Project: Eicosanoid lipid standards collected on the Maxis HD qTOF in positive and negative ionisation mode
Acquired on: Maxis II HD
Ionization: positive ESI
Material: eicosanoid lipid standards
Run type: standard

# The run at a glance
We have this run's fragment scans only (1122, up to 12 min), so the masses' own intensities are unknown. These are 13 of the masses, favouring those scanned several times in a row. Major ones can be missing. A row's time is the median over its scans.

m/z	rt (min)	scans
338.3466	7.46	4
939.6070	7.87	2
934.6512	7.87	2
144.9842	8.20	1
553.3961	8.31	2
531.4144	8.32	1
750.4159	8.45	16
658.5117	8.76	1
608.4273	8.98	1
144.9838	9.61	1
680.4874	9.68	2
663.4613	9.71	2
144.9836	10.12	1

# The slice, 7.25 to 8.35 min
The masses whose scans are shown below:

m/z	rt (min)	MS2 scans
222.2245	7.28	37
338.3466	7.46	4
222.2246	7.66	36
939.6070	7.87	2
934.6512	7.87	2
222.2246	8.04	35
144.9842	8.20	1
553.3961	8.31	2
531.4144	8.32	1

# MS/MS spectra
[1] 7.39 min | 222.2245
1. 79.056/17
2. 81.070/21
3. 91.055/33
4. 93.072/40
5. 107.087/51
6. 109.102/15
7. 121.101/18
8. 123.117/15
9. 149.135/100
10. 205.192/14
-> Composition C15H28N+; not identified further. (p = 0.99)

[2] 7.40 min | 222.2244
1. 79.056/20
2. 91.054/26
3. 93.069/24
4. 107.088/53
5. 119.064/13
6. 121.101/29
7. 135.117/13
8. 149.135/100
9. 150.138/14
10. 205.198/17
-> Assigned product ions: 121.101 C9H13+, 107.088 C8H11+, 93.069 C7H9+, 91.054 C7H7+. Composition C15H28N+; not identified further. (p = 0.99)

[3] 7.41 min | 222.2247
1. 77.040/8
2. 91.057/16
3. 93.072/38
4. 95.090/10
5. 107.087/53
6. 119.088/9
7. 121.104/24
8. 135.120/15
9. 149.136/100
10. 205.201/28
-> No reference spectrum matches. No confident formula. Small ions: 121.104 C9H13+, 107.087 C8H11+.

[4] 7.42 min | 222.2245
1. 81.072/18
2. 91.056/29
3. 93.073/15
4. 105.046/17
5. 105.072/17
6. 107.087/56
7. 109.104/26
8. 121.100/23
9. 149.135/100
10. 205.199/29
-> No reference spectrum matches. No confident formula. Mass differences fit NH3 to 205.199. Small ions: 107.087 C8H11+.

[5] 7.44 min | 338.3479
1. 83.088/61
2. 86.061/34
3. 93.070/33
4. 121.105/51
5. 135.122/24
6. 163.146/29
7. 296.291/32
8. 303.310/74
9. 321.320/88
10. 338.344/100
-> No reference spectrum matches. No confident formula. Mass differences fit H2O + NH3 to 303.310. Small ions: 86.061 C4H8NO+, 83.088 C6H11+.

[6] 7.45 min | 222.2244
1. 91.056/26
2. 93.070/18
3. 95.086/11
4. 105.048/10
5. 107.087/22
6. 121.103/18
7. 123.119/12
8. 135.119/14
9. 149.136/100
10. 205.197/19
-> Assigned product ions: 205.197 C15H25+, 135.119 C10H15+, 121.103 C9H13+, 107.087 C8H11+, 93.070 C7H9+, 91.056 C7H7+. Composition C15H28N+; not identified further. (p = 0.99)

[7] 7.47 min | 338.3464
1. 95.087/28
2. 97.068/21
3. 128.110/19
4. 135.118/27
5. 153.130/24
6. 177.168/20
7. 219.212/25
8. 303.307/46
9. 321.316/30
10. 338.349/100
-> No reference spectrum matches. No confident formula. Small ions: 95.087 C7H11+.

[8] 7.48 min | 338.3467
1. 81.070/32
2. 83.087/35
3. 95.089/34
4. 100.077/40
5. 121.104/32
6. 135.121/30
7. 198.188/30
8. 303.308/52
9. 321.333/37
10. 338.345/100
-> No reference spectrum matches. No confident formula. Mass differences fit H2O + NH3 to 303.308. Small ions: 83.087 C6H11+.

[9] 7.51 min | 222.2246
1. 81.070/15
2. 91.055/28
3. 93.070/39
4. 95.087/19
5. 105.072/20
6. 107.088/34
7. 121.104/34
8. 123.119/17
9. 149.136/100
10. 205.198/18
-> Composition C15H28N+; not identified further. (p = 0.99)

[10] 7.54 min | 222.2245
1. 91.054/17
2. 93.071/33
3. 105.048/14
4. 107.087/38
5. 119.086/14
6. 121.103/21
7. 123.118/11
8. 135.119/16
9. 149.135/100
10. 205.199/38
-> Composition C15H28N+; not identified further.

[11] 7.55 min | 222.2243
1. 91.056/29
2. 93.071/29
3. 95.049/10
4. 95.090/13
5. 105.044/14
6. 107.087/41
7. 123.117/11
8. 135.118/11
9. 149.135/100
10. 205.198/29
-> Ion formula probably C15H28N+. A better scan would help confirm this. (p = 0.81)

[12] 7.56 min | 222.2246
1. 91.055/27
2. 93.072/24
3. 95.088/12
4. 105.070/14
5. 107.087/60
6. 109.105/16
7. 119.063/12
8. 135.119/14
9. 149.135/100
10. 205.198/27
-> Ion formula probably C15H28N+. A better scan would help confirm this. (p = 0.87)

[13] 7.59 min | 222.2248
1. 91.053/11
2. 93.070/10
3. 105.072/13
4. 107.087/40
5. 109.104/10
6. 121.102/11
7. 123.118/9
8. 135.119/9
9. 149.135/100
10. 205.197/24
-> Composition C15H28N+; not identified further. Much of the strong signal is not assigned to this ion.

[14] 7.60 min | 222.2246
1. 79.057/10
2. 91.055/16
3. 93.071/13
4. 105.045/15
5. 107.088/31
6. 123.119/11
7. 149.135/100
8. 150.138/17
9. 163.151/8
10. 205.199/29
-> Composition C15H28N+; not identified further. A better scan would help confirm this. Much of the strong signal is not assigned to this ion.

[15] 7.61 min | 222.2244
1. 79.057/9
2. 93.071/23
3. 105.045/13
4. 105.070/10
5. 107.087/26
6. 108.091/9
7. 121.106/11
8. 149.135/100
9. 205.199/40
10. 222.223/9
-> Composition C15H28N+; not identified further. A better scan would help confirm this. Much of the strong signal is not assigned to this ion.

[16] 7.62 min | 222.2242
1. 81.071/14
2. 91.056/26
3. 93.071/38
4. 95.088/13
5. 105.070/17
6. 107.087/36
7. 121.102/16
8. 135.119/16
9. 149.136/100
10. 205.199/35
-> Fragment formulas: 107.087 C8H11+, 105.070 C8H9+, 93.071 C7H9+, 91.056 C7H7+. Composition C15H28N+; not identified further. (p = 0.99)

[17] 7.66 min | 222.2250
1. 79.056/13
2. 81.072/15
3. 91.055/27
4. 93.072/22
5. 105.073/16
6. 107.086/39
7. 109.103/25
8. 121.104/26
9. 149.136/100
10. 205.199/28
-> Fragments: 121.104 C9H13+, 107.086 C8H11+, 91.055 C7H7+. Composition C15H28N+; not identified further. (p = 0.99)

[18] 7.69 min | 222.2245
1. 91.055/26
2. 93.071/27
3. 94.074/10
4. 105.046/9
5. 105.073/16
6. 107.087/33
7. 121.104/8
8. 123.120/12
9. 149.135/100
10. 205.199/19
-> Composition C15H28N+; not identified further. A better scan would help confirm this. Much of the strong signal is not assigned to this ion.

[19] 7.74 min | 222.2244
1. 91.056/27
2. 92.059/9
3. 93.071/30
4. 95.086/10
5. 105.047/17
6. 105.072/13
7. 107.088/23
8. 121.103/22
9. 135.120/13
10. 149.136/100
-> Ion formula probably C15H28N+. A better scan would help confirm this. Much of the strong signal is not assigned to this ion.

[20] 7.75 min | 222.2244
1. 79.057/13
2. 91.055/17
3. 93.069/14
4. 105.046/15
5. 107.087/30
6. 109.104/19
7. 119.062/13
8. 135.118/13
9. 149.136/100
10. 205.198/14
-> Composition C15H28N+; not identified further. Much of the strong signal is not assigned to this ion.

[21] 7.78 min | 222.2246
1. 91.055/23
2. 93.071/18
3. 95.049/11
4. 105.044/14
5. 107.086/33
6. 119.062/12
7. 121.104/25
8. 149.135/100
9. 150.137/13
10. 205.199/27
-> Ion formula probably C15H28N+. A better scan would help confirm this. Much of the strong signal is not assigned to this ion.

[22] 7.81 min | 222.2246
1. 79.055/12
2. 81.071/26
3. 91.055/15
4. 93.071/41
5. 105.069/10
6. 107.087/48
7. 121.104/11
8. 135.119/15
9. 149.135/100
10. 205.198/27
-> Ion formula probably C15H28N+. A better scan would help confirm this. (p = 0.61)

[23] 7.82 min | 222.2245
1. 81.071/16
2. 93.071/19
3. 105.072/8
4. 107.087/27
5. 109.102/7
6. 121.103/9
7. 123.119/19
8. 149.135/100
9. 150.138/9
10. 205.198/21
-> Composition C15H28N+; not identified further. (p = 0.99)

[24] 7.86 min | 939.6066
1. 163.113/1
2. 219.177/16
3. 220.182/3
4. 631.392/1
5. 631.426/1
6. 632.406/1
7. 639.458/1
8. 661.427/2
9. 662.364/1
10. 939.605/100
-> Fragments: 219.177 C15H23O+, 163.113 C11H15O+. Tentatively CC(C)(C)c1cc(CCC(=O)OCC(CO)(COC(=O)CCc2cc(C(C)(C)C)c(O)c(C(C)(C)C)c2)COC(=O)CCc2cc(C(C)(C)C)c(O)c(C(C)(C)C)c2)cc(C(C)(C)C)c1O (C56H84O10, [M+Na]+). (p = 0.64).
Candidates for C56H84O10 [M+Na]+, with the chance of each:
- 0.64 CC(C)(C)c1cc(CCC(=O)OCC(CO)(COC(=O)CCc2cc(C(C)(C)C)c(O)c(C(C)(C)C)c2)COC(=O)CCc2cc(C(C)(C)C)c(O)c(C(C)(C)C)c2)cc(C(C)(C)C)c1O
- 0.36 none of these

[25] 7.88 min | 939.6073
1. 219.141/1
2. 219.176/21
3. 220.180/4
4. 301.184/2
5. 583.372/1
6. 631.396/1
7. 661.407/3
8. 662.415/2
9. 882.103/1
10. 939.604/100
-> Tentatively CC(C)(C)c1cc(CCC(=O)OCC(CO)(COC(=O)CCc2cc(C(C)(C)C)c(O)c(C(C)(C)C)c2)COC(=O)CCc2cc(C(C)(C)C)c(O)c(C(C)(C)C)c2)cc(C(C)(C)C)c1O (C56H84O10, [M+Na]+). A better scan would help confirm this. (p = 0.62).
Candidates for C56H84O10 [M+Na]+, with the chance of each:
- 0.62 CC(C)(C)c1cc(CCC(=O)OCC(CO)(COC(=O)CCc2cc(C(C)(C)C)c(O)c(C(C)(C)C)c2)COC(=O)CCc2cc(C(C)(C)C)c(O)c(C(C)(C)C)c2)cc(C(C)(C)C)c1O
- 0.38 none of these

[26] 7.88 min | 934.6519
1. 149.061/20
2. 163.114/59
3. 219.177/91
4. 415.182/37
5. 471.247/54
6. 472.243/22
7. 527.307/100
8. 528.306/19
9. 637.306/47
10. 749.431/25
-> Comes out with scan 24, and together they fit one molecule, C56H84O10, as [M+Na]+ there and [M+NH4]+ here. The ion is then C56H88NO10+.

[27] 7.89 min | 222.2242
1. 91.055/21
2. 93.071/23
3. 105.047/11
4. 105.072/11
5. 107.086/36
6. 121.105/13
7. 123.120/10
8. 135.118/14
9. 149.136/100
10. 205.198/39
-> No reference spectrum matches. No confident formula. Mass differences fit NH3 to 205.198. Small ions: 135.118 C10H15+, 93.071 C7H9+.

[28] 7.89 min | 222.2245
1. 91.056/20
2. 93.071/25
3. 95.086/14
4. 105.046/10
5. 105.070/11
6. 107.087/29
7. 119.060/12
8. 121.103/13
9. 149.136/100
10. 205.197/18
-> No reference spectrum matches. No confident formula. Mass differences fit NH3 to 205.197. Small ions: 121.103 C9H13+, 107.087 C8H11+, 93.071 C7H9+.

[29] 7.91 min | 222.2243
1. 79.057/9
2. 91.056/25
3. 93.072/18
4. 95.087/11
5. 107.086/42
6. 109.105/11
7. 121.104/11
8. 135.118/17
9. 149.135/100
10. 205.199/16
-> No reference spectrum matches. No confident formula. Mass differences fit NH3 to 205.199. Small ions: 135.118 C10H15+, 107.086 C8H11+, 95.087 C7H11+, 93.072 C7H9+.

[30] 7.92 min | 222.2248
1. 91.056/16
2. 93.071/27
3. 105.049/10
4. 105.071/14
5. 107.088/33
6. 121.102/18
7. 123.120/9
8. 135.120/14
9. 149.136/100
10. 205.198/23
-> Composition C15H28N+; not identified further. (p = 0.99)

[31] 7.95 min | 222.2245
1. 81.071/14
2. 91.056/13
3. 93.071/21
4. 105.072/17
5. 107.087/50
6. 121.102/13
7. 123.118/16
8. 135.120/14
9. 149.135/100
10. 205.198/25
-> Composition C15H28N+; not identified further. (p = 0.99)

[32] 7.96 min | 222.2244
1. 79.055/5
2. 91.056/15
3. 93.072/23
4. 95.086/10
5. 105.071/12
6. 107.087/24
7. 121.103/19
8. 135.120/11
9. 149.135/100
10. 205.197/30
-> Assigned product ions: 205.197 C15H25+, 107.087 C8H11+. Composition C15H28N+; not identified further. Much of the strong signal is not assigned to this ion.

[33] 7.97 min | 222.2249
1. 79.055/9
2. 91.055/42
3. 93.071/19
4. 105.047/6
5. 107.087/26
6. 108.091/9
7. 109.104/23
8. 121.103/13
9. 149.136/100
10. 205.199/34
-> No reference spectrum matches. No confident formula. Mass differences fit NH3 to 205.199. Small ions: 121.103 C9H13+, 107.087 C8H11+, 93.071 C7H9+, 79.055 C6H7+.

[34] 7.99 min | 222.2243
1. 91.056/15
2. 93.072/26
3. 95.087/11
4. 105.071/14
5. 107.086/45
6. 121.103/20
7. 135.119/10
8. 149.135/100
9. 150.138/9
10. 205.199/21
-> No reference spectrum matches. No confident formula. Mass differences fit NH3 to 205.199. Small ions: 135.119 C10H15+, 121.103 C9H13+, 95.087 C7H11+.

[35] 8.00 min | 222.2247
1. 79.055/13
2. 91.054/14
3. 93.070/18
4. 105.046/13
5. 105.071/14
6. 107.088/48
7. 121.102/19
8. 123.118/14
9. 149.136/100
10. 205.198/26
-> Assigned ions: 205.198 C15H25+, 121.102 C9H13+, 107.088 C8H11+, 93.070 C7H9+. Composition C15H28N+; not identified further. (p = 0.99)

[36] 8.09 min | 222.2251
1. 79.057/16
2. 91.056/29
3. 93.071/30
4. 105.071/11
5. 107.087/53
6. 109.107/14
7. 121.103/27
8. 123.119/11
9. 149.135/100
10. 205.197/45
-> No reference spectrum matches. No confident formula. Small ions: 121.103 C9H13+, 107.087 C8H11+, 93.071 C7H9+.

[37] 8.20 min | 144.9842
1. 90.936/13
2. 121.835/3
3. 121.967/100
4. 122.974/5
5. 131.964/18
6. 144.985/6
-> Composition C5H2N2NaS+; not identified further. A better scan would help confirm this. Much of the strong signal is not assigned to this ion.

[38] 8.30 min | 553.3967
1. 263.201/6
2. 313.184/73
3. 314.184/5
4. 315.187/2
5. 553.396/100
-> Likely formula C30H58O5S ([M+Na]+, ion C30H58NaO5S+). (p = 0.71).
Candidates for C30H58O5S [M+Na]+, with the chance of each:
- 0.37 Didodecyl 3,3'-sulphinylbispropionate, CCCCCCCCCCCCOC(=O)CC[S+]([O-])CCC(=O)OCCCCCCCCCCCC
- 0.63 none of these

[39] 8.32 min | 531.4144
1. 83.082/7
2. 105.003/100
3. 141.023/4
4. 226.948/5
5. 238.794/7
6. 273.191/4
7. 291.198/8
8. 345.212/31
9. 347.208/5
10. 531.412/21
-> Elutes with scan 38, and the two masses fit one molecule, C30H58O5S, as [M+Na]+ there and [M+H]+ here. So this ion is probably C30H59O5S+.

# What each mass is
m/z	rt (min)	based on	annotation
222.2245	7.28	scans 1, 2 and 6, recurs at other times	C15H28N+ (perhaps background, or a peak's tail)
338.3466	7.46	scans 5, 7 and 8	unassigned
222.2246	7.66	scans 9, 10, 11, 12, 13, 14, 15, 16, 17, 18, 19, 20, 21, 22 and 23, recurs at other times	C15H28N+ (perhaps background, or a peak's tail)
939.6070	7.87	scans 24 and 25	tentatively CC(C)(C)c1cc(CCC(=O)OCC(CO)(COC(=O)CCc2cc(C(C)(C)C)c(O)c(C(C)(C)C)c2)COC(=O)CCc2cc(C(C)(C)C)c(O)c(C(C)(C)C)c2)cc(C(C)(C)C)c1O, C56H84O10 [M+Na]+, usually a lab contaminant
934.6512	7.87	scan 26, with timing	probably [M+NH4]+ of the molecule that gives 939.6070 (C56H84O10), usually a lab contaminant
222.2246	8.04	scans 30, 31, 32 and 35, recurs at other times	C15H28N+ (perhaps background, or a peak's tail)
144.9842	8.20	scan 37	probably C5H2N2NaS+ (the spectrum may be mixed)
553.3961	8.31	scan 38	probably C30H58O5S [M+Na]+
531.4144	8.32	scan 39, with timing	probably [M+H]+ of the molecule that gives 553.3961 (C30H58O5S)

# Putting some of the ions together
- At 7.87 min, 2 masses probably come from one molecule, tentatively CC(C)(C)c1cc(CCC(=O)OCC(CO)(COC(=O)CCc2cc(C(C)(C)C)c(O)c(C(C)(C)C)c2)COC(=O)CCc2cc(C(C)(C)C)c(O)c(C(C)(C)C)c2)cc(C(C)(C)C)c1O (C56H84O10), usually a lab contaminant: 939.6070 [M+Na]+ and 934.6512 [M+NH4]+.
- At 8.31 min, 2 masses probably come from one molecule, C30H58O5S: 553.3961 [M+Na]+ and 531.4144 [M+H]+.